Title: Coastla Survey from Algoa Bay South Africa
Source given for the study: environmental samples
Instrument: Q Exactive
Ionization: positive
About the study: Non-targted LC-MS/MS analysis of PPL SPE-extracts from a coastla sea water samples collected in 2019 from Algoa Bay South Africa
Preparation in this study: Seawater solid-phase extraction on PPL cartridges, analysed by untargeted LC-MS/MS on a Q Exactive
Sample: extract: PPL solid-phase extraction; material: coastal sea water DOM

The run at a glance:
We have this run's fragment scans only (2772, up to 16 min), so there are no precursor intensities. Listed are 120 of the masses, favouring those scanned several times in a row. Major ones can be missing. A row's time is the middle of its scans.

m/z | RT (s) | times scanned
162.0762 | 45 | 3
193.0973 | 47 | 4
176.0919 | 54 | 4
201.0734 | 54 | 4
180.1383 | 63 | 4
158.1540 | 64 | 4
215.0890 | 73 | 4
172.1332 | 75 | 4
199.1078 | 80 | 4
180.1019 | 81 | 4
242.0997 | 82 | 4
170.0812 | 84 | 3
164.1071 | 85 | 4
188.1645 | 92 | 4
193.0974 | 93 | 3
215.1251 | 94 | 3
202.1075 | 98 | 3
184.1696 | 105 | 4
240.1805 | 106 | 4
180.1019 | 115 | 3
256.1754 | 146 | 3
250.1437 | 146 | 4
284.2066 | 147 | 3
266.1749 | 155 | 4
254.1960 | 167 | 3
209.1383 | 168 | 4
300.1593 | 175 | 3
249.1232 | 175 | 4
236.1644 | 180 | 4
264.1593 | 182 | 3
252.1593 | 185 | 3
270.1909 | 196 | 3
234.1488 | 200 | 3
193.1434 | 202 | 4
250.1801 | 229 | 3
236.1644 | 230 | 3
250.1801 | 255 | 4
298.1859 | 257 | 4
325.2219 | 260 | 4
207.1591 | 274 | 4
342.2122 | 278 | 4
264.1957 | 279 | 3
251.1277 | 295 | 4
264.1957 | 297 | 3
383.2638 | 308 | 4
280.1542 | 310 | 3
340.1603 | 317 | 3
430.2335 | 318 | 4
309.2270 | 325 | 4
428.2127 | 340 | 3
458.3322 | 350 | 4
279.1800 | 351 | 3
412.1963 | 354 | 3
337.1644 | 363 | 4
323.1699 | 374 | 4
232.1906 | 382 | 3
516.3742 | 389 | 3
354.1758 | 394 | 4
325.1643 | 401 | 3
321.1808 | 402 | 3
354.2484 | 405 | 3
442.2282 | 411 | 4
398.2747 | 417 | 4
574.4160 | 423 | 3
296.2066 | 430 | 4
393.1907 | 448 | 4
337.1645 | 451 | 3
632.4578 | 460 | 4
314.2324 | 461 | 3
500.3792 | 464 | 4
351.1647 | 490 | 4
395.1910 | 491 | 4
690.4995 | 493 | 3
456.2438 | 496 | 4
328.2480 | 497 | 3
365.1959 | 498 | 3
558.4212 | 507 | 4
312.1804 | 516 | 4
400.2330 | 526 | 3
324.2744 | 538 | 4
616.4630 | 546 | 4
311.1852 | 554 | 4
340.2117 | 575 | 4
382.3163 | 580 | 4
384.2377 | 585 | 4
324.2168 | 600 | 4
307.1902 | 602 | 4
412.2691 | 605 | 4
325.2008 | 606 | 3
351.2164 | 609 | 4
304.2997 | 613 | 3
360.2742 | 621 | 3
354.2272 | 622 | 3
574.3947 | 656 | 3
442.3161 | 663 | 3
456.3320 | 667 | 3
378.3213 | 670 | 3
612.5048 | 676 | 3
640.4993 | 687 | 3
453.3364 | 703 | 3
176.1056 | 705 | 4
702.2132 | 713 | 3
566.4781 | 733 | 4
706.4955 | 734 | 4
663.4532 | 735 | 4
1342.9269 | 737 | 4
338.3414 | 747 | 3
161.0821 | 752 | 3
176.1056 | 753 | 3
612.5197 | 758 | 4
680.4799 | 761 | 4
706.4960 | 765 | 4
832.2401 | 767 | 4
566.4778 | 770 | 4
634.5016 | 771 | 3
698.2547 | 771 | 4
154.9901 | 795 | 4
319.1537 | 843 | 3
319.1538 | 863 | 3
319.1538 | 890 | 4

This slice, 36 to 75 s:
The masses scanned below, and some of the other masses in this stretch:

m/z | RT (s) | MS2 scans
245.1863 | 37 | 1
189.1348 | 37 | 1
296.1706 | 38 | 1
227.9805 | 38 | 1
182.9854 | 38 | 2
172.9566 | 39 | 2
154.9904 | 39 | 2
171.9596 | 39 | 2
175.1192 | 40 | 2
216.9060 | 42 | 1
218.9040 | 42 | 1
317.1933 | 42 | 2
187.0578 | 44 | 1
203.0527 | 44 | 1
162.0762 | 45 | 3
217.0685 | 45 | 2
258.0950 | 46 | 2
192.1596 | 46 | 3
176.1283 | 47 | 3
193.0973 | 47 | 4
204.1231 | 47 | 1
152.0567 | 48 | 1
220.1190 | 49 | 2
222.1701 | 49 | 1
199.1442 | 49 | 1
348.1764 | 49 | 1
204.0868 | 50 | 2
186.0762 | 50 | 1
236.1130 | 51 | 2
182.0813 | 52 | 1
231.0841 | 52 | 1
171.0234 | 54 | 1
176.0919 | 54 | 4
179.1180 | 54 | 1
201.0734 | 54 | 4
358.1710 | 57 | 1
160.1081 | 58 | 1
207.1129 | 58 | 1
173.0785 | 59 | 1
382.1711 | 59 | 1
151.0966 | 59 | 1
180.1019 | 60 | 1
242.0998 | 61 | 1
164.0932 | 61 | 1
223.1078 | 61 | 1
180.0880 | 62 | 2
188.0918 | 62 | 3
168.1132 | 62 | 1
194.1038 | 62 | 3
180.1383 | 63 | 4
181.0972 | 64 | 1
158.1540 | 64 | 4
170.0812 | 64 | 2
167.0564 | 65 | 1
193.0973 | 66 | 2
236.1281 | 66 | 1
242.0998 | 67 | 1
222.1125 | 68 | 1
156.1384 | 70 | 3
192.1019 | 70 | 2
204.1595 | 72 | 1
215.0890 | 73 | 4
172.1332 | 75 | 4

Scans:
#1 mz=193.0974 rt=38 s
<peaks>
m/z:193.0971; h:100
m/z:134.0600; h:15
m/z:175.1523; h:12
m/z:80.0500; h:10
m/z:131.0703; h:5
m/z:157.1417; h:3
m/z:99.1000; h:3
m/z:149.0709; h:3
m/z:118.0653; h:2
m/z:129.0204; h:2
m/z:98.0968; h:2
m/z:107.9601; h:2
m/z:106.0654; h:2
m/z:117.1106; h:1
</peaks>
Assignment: [M+H]+ of C10H12N2O2, probably 3-Hydroxycotinine, CN1C(=O)C(O)CC1c1cccnc1.
Chance of each structure for C10H12N2O2 [M+H]+: 3-Hydroxycotinine, CN1C(=O)C(O)CC1c1cccnc1 (0.72) | something else (0.28)
Peak formulas, by exact mass: 80.0500 C5H6N+ (piece *c1cccnc1) | 106.0654 C7H8N+ | 118.0653 C8H8N+ | 134.0600 C8H8NO+ | 149.0709 C8H9N2O+ | 193.0971 C10H13N2O2+ precursor

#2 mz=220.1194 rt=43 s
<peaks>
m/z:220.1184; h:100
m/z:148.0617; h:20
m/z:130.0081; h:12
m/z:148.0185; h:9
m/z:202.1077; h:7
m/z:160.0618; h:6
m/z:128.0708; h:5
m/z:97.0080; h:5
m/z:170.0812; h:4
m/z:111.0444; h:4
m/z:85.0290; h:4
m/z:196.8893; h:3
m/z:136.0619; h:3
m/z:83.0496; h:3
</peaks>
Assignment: Ion formula probably C10H14N5O+. A better scan would help confirm this.

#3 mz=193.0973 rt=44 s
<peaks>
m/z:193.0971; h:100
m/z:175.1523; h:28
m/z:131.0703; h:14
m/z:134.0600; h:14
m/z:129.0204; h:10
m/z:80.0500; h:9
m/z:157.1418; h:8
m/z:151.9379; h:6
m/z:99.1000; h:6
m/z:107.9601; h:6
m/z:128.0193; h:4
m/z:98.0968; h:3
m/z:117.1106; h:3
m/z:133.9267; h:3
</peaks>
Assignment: Ion formula probably C10H13N2O2+.

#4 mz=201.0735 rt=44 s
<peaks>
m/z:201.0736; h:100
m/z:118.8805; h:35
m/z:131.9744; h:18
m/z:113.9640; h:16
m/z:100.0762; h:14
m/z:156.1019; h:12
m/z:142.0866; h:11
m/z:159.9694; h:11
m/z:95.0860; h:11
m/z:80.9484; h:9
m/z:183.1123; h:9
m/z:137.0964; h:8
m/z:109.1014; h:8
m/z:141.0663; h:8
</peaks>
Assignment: By mass alone: 141.0663 C6H9N2O2+.

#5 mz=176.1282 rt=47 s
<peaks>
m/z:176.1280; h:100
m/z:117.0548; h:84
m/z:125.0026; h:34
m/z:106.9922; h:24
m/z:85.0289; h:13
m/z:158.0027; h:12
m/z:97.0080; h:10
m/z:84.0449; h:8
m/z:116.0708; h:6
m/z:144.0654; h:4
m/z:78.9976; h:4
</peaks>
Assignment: Composition C8H18NO3+; not identified further.
Chance of each structure for C8H18NO3 [M]+: [(2R)-2-hydroxy-4-methoxy-4-oxobutyl]-trimethylazanium, COC(=O)CC(O)C[N+](C)(C)C (0.30) | something else (0.70)
Peak formulas, by exact mass: 84.0449 C4H6NO+ | 85.0289 C4H5O2+ | 116.0708 C5H10NO2+ | 117.0548 C5H9O3+ | 176.1280 C8H18NO3+ precursor

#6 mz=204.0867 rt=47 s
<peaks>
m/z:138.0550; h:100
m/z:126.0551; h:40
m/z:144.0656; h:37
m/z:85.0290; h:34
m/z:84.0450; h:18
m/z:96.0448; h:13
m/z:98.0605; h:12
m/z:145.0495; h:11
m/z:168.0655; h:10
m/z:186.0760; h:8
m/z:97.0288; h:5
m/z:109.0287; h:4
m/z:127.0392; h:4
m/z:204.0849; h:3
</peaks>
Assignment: Composition C8H14NO5+; not identified further. Class: Organooxygen compounds. May be an in-source fragment.
Peak formulas, by exact mass: 84.0450 C4H6NO+ | 85.0290 C4H5O2+ | 96.0448 C5H6NO+ | 97.0288 C5H5O2+ | 98.0605 C5H8NO+ | 109.0287 C6H5O2+ | 126.0551 C6H8NO2+ | 138.0550 C7H8NO2+ | 144.0656 C6H10NO3+ | 145.0495 C6H9O4+ | 168.0655 C8H10NO3+ | 186.0760 C8H12NO4+ | 204.0849 C8H14NO5+ precursor

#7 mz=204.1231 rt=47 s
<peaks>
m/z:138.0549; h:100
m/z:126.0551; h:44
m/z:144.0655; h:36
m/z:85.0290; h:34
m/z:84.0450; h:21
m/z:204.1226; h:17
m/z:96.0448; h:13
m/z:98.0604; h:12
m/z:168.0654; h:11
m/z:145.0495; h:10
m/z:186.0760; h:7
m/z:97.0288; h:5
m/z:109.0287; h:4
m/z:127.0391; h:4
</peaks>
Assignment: Composition C9H18NO4+; not identified further.
Chance of each structure for C9H19NO5 [M+H-H2O]+: 3,4,5,6-tetrahydroxy-2-(propan-2-ylamino)hexanal, CC(C)NC(C=O)C(O)C(O)C(O)CO (0.06) | 6-(hydroxymethyl)-3-(propan-2-ylamino)oxane-2,4,5-triol, CC(C)NC1C(O)OC(CO)C(O)C1O (0.06) | something else (0.88)
Peak formulas, by exact mass: 84.0450 C4H6NO+ | 85.0290 C4H5O2+ | 96.0448 C5H6NO+ | 97.0288 C5H5O2+ | 98.0604 C5H8NO+ | 109.0287 C6H5O2+ | 126.0551 C6H8NO2+ | 138.0549 C7H8NO2+ | 144.0655 C6H10NO3+ | 145.0495 C6H9O4+ | 204.1226 C9H18NO4+ precursor

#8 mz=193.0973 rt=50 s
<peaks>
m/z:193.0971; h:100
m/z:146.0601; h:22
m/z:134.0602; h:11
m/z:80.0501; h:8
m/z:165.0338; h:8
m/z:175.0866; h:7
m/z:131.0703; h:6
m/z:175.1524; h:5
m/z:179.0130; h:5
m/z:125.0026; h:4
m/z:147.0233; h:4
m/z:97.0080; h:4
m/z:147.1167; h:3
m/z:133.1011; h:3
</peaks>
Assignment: Ion formula probably C10H13N2O2+. The call may need more than this one scan.
Chance of each structure for C10H12N2O2 [M+H]+: 3-[2-(hydroxyamino)ethyl]-1H-indol-5-ol, ONCCc1c[nH]c2ccc(O)cc12 (0.44) | something else (0.56)
Peak formulas, by exact mass: 80.0501 C5H6N+ | 134.0602 C8H8NO+ | 146.0601 C9H8NO+ | 175.0866 C10H11N2O+ | 193.0971 C10H13N2O2+ precursor

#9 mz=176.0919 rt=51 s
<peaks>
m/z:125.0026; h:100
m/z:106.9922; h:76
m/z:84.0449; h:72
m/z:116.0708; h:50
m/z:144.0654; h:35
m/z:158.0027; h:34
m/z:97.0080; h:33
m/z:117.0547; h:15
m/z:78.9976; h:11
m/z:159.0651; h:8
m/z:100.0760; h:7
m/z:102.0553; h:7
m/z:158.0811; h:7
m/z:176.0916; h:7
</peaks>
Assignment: C7H14NO4+; most likely C7H13NO4 as [M+H]+. No structure assigned. Much of the strong signal is not assigned to this ion.

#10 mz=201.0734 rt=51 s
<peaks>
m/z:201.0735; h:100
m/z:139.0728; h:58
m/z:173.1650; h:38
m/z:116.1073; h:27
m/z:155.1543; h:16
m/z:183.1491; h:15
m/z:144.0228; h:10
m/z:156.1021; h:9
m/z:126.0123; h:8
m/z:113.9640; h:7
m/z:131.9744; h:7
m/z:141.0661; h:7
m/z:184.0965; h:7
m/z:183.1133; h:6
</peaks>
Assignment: Ion formula probably C7H14NaO5+. A better scan would help confirm this.

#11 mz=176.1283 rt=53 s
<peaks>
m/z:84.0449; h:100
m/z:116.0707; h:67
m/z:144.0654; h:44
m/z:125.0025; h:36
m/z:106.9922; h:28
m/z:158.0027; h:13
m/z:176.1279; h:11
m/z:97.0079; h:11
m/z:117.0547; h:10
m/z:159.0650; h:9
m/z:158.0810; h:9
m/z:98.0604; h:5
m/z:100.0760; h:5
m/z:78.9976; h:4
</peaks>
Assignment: Composition C8H18NO3+; not identified further. A better scan would help confirm this.
Chance of each structure for C8H18NO3 [M]+: [(2R)-2-hydroxy-4-methoxy-4-oxobutyl]-trimethylazanium, COC(=O)CC(O)C[N+](C)(C)C (0.24) | something else (0.76)
Peak formulas, by exact mass: 84.0449 C4H6NO+ | 98.0604 C5H8NO+ | 100.0760 C5H10NO+ | 116.0707 C5H10NO2+ | 117.0547 C5H9O3+ | 176.1279 C8H18NO3+ precursor

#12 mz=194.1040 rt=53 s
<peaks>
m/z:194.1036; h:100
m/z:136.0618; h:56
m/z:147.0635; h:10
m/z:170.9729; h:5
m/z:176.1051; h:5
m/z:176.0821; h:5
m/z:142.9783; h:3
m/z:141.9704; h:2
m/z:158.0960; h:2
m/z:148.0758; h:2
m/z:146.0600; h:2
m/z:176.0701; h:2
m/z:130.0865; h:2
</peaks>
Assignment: C8H12N5O+; most likely C8H11N5O as [M+H]+. No structure assigned.
Chance of each structure for C8H11N5O [M+H]+: CC(O)Cn1cnc2c(N)ncnc21 (0.13) | something else (0.87)
Peak formulas, by exact mass: 136.0618 C5H6N5+ | 194.1036 C8H12N5O+ precursor

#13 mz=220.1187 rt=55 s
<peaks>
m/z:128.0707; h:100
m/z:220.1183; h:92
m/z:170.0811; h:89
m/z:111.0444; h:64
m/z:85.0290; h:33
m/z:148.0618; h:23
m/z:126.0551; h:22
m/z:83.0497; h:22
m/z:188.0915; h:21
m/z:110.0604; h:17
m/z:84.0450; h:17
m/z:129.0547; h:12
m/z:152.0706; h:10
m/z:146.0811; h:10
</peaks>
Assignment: C9H18NO5+; most likely C9H17NO5 as [M+H]+. No structure assigned. Class: Organooxygen compounds.
Peak formulas, by exact mass: 83.0497 C5H7O+ | 84.0450 C4H6NO+ | 85.0290 C4H5O2+ | 110.0604 C6H8NO+ | 111.0444 C6H7O2+ | 126.0551 C6H8NO2+ | 128.0707 C6H10NO2+ | 129.0547 C6H9O3+ | 146.0811 C6H12NO3+ | 152.0706 C8H10NO2+ | 170.0811 C8H12NO3+ | 188.0915 C8H14NO4+ | 220.1183 C9H18NO5+ precursor

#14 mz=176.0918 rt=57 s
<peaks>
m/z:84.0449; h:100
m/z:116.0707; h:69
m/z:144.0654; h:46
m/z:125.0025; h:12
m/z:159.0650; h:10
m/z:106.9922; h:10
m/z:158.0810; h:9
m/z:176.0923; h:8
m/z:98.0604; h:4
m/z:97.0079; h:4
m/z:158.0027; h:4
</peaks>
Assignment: Composition C7H14NO4+; not identified further. Class: Carboxylic acids and derivatives.
Peak formulas, by exact mass: 84.0449 C4H6NO+ | 98.0604 C5H8NO+ | 116.0707 C5H10NO2+ | 144.0654 C6H10NO3+ | 158.0810 C7H12NO3+ | 159.0650 C7H11O4+ | 176.0923 C7H14NO4+ precursor

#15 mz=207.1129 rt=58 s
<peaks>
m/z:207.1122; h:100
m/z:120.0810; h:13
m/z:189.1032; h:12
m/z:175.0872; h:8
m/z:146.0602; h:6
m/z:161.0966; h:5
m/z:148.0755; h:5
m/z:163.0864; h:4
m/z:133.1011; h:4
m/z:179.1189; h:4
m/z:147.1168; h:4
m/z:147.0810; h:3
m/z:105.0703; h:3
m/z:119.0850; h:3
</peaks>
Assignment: Composition C11H15N2O2+; not identified further.
Peak formulas, by exact mass: 105.0703 C8H9+ | 119.0850 C9H11+ | 120.0810 C8H10N+ | 146.0602 C9H8NO+ | 147.0810 C10H11O+ | 148.0755 C9H10NO+ | 163.0864 C9H11N2O+ | 175.0872 C10H11N2O+ | 179.1189 C10H15N2O+ | 189.1032 C11H13N2O+ | 207.1122 C11H15N2O2+ precursor

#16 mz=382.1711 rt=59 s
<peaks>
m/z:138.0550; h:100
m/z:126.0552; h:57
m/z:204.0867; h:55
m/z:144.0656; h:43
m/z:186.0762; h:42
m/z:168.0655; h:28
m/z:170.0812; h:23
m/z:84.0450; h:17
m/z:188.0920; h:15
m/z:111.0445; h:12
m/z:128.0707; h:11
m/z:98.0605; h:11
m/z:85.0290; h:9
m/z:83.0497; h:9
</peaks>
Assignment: C15H28NO10+; most likely C15H27NO10 as [M+H]+. No structure assigned. Class: Organooxygen compounds.
Peak formulas, by exact mass: 83.0497 C5H7O+ | 84.0450 C4H6NO+ | 85.0290 C4H5O2+ | 98.0605 C5H8NO+ | 111.0445 C6H7O2+ | 126.0552 C6H8NO2+ | 128.0707 C6H10NO2+ | 138.0550 C7H8NO2+ | 144.0656 C6H10NO3+ | 168.0655 C8H10NO3+ | 170.0812 C8H12NO3+ | 186.0762 C8H12NO4+ | 188.0920 C8H14NO4+ | 204.0867 C8H14NO5+

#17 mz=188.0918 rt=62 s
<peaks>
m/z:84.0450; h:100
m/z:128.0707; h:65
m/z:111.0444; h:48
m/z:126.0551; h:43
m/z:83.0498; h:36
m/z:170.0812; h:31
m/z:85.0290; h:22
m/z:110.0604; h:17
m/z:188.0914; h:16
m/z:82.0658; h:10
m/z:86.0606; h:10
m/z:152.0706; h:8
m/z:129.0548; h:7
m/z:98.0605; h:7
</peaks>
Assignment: Composition C8H14NO4+; not identified further. Class: Organooxygen compounds.
Peak formulas, by exact mass: 82.0658 C5H8N+ | 83.0498 C5H7O+ | 84.0450 C4H6NO+ | 85.0290 C4H5O2+ | 86.0606 C4H8NO+ | 98.0605 C5H8NO+ | 110.0604 C6H8NO+ | 111.0444 C6H7O2+ | 126.0551 C6H8NO2+ | 128.0707 C6H10NO2+ | 129.0548 C6H9O3+ | 152.0706 C8H10NO2+ | 170.0812 C8H12NO3+ | 188.0914 C8H14NO4+ precursor

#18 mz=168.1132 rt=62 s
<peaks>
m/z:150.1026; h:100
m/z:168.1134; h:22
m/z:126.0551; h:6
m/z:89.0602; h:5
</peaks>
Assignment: Composition C8H14N3O+; not identified further.
Peak formulas, by exact mass: 150.1026 C8H12N3+ | 168.1134 C8H14N3O+ precursor

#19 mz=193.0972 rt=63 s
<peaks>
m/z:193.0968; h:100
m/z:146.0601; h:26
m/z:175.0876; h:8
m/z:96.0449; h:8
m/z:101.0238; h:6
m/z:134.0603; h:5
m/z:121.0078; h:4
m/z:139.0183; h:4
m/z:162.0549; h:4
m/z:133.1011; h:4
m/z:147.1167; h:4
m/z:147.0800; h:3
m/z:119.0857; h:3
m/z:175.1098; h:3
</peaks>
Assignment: Composition C10H13N2O2+; not identified further.
Peak formulas, by exact mass: 96.0449 C5H6NO+ | 119.0857 C9H11+ | 134.0603 C8H8NO+ | 146.0601 C9H8NO+ | 162.0549 C9H8NO2+ | 175.0876 C10H11N2O+ | 193.0968 C10H13N2O2+ precursor

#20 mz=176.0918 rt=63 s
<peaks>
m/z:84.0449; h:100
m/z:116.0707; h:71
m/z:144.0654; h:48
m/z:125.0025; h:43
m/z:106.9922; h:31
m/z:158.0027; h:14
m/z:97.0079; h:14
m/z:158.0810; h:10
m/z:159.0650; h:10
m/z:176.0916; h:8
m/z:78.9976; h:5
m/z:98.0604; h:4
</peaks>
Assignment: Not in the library, but it fragments like Glutamic acid gamma methyl ester (COC(=O)CCC(N)C(=O)O) offset by +14.0157 = +CH2. Likely C7H13NO4, observed as [M+H]+. Treat the relationship as a lead only.
Peak formulas, by exact mass: 84.0449 C4H6NO+ | 98.0604 C5H8NO+ | 116.0707 C5H10NO2+ | 144.0654 C6H10NO3+ | 158.0810 C7H12NO3+ | 159.0650 C7H11O4+ | 176.0916 C7H14NO4+ precursor

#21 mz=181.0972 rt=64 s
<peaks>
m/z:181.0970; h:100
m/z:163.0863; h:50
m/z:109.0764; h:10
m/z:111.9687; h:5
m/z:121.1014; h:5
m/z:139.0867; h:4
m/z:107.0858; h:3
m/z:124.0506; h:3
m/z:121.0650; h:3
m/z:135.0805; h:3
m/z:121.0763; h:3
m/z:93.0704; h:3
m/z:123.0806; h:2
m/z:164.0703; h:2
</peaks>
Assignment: Composition C9H13N2O2+; not identified further.
Peak formulas, by exact mass: 93.0704 C7H9+ | 107.0858 C8H11+ | 109.0764 C6H9N2+ | 121.0650 C8H9O+ | 121.0763 C7H9N2+ | 123.0806 C8H11O+ | 139.0867 C7H11N2O+ | 163.0863 C9H11N2O+ | 164.0703 C9H10NO2+ | 181.0970 C9H13N2O2+ precursor

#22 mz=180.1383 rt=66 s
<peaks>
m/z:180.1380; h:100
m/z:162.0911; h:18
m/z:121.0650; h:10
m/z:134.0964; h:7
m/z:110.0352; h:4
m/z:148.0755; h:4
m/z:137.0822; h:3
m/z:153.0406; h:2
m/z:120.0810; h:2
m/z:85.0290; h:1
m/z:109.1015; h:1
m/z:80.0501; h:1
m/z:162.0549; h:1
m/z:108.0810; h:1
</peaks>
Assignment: Ion formula probably C11H18NO+.

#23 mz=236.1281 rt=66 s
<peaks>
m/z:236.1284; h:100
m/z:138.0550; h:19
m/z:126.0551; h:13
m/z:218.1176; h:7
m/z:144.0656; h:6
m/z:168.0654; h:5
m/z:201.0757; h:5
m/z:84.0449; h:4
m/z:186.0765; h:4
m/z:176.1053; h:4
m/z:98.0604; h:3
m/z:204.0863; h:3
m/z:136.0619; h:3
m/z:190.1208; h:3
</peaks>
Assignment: Composition C13H18NO3+; not identified further.
Peak formulas, by exact mass: 84.0449 C4H6NO+ | 98.0604 C5H8NO+ | 126.0551 C6H8NO2+ | 138.0550 C7H8NO2+ | 144.0656 C6H10NO3+ | 168.0654 C8H10NO3+ | 218.1176 C13H16NO2+ | 236.1284 C13H18NO3+ precursor

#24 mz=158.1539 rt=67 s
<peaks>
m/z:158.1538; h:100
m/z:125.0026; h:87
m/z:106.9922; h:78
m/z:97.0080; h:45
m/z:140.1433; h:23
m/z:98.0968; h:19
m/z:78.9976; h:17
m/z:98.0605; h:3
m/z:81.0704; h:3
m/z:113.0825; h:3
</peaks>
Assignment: Ion formula probably C9H20NO+. A better scan would help confirm this. Much of the strong signal is not assigned to this ion.

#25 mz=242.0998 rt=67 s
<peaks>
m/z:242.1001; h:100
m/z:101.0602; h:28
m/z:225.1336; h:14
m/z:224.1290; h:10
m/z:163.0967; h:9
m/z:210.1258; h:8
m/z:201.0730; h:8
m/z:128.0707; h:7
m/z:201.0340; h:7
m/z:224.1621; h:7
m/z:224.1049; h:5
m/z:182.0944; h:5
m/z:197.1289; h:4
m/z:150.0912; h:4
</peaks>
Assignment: C9H17NNaO5+; most likely C9H17NO5 as [M+Na]+. No structure assigned. Class: Organooxygen compounds. This ion alone may not settle the call.
Peak formulas, by exact mass: 101.0602 C5H9O2+ | 128.0707 C6H10NO2+ | 150.0912 C9H12NO+ | 163.0967 C7H15O4+ | 201.0730 C7H14NaO5+ | 242.1001 C9H17NNaO5+ precursor

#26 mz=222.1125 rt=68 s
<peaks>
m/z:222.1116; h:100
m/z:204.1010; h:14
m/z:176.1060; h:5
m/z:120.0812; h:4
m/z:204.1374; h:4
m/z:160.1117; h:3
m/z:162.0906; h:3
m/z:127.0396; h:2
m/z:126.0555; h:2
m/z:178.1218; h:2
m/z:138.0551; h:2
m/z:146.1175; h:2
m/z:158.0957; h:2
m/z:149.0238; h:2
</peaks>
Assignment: C12H16NO3+; most likely C12H15NO3 as [M+H]+. No structure assigned. A better scan would help confirm this.
Peak formulas, by exact mass: 120.0812 C8H10N+ | 126.0555 C6H8NO2+ | 127.0396 C6H7O3+ | 138.0551 C7H8NO2+ | 149.0238 C8H5O3+ | 158.0957 C11H12N+ | 160.1117 C11H14N+ | 162.0906 C10H12NO+ | 178.1218 C11H16NO+ | 222.1116 C12H16NO3+ precursor

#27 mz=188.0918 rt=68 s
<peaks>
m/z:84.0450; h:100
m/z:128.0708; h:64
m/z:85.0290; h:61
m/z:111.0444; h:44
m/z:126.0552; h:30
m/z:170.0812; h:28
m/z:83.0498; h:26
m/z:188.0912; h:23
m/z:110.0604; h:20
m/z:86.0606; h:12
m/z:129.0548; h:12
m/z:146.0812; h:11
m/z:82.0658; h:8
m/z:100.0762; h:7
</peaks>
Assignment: Composition C8H14NO4+; not identified further. Class: Organooxygen compounds.
Peak formulas, by exact mass: 82.0658 C5H8N+ | 83.0498 C5H7O+ | 84.0450 C4H6NO+ | 85.0290 C4H5O2+ | 86.0606 C4H8NO+ | 100.0762 C5H10NO+ | 110.0604 C6H8NO+ | 111.0444 C6H7O2+ | 126.0552 C6H8NO2+ | 128.0708 C6H10NO2+ | 129.0548 C6H9O3+ | 146.0812 C6H12NO3+ | 170.0812 C8H12NO3+ | 188.0912 C8H14NO4+ precursor

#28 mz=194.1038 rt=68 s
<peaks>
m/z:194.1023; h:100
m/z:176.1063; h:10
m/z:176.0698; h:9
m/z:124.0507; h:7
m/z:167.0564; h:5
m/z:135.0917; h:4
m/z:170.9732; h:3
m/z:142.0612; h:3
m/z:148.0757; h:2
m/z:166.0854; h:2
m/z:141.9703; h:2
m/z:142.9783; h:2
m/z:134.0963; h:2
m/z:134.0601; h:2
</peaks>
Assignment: Composition C8H12N5O+; not identified further. A better scan would help confirm this.

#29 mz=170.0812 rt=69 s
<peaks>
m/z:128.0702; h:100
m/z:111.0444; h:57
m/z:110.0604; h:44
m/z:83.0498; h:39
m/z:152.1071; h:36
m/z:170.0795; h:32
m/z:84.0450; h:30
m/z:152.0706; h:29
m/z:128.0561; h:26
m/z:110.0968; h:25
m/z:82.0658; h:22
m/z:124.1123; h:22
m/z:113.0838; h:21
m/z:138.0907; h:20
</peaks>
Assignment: Composition C8H12NO3+; not identified further.
Peak formulas, by exact mass: 82.0658 C5H8N+ | 83.0498 C5H7O+ | 84.0450 C4H6NO+ | 110.0604 C6H8NO+ | 111.0444 C6H7O2+ | 128.0702 C6H10NO2+ | 152.0706 C8H10NO2+ | 170.0795 C8H12NO3+ precursor

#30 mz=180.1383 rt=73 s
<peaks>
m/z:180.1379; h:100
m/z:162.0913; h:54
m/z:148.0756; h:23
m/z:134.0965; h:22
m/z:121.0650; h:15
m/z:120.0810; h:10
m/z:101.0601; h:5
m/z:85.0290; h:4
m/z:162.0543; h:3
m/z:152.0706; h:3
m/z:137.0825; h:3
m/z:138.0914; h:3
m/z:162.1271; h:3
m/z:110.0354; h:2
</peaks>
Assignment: Composition C11H18NO+; not identified further.

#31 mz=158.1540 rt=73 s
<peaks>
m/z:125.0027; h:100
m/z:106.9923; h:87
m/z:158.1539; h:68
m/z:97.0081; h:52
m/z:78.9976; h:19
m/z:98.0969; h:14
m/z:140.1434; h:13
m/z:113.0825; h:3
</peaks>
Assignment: C9H20NO+; most likely C9H19NO as [M+H]+. No structure assigned. Much of the strong signal is not assigned to this ion.

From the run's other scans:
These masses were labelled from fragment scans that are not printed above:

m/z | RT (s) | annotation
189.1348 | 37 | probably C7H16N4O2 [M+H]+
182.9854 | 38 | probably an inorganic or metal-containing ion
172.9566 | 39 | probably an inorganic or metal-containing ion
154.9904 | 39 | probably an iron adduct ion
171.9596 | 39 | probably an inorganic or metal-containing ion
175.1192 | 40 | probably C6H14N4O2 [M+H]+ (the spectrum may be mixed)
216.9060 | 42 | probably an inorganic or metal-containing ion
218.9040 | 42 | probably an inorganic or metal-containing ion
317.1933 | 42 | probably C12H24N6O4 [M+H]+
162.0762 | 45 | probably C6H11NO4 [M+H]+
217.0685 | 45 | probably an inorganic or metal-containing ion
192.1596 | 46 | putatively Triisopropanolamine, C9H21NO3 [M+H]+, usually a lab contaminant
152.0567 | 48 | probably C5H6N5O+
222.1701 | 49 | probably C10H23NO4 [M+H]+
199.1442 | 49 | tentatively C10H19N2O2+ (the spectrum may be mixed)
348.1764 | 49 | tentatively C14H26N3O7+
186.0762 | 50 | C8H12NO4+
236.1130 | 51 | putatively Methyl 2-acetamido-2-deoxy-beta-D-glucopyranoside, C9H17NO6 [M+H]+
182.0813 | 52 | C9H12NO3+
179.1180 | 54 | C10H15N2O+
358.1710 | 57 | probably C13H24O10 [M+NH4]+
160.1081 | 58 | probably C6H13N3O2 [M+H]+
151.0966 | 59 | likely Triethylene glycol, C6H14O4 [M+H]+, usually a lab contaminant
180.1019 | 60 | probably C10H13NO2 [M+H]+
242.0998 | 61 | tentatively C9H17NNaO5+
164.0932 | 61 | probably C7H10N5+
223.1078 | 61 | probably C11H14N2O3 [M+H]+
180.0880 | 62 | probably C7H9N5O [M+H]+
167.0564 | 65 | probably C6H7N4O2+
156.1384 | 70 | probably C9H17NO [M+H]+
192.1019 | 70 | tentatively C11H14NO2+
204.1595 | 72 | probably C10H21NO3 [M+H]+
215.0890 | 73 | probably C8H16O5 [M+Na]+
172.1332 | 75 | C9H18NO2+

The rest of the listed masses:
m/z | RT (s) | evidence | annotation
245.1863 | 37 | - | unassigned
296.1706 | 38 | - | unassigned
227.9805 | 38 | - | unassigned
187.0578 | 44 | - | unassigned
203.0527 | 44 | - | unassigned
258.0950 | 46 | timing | probably [M+Na]+ of the molecule that gives 236.1130 (C9H17NO6)
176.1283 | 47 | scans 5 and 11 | C8H18NO3+
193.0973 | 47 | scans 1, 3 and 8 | likely 3-Hydroxycotinine, C10H12N2O2 [M+H]+
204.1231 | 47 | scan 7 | C9H18NO4+
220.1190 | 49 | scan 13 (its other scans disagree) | probably C9H17NO5 [M+H]+
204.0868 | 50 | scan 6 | C8H14NO5+
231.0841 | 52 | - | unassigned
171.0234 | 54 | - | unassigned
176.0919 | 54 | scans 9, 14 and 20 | probably C7H13NO4 [M+H]+ (the spectrum may be mixed)
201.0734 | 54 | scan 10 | tentatively C7H14NaO5+
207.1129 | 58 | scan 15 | C11H15N2O2+
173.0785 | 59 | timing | probably [M+Na]+ of the molecule that gives 151.0966 (likely Triethylene glycol), usually a lab contaminant
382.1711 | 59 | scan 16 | probably C15H27NO10 [M+H]+
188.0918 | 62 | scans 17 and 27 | C8H14NO4+
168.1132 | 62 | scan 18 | C8H14N3O+
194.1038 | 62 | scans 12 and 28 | probably C8H11N5O [M+H]+
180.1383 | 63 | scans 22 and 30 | tentatively C11H18NO+
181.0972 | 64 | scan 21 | C9H13N2O2+
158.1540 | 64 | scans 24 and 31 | probably C9H19NO [M+H]+ (the spectrum may be mixed)
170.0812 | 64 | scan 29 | C8H12NO3+
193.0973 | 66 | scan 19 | C10H13N2O2+
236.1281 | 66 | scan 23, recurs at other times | C13H18NO3+ (perhaps background, or a peak's tail)
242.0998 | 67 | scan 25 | probably C9H17NO5 [M+Na]+
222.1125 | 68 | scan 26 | probably C12H15NO3 [M+H]+

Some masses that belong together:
- At 51 s, 2 masses probably come from one molecule, putatively Methyl 2-acetamido-2-deoxy-beta-D-glucopyranoside (C9H17NO6): 236.1130 [M+H]+ and 258.0950 [M+Na]+.
- At 59 s, 2 masses probably come from one molecule, likely Triethylene glycol (C6H14O4), usually a lab contaminant: 151.0966 [M+H]+ and 173.0785 [M+Na]+.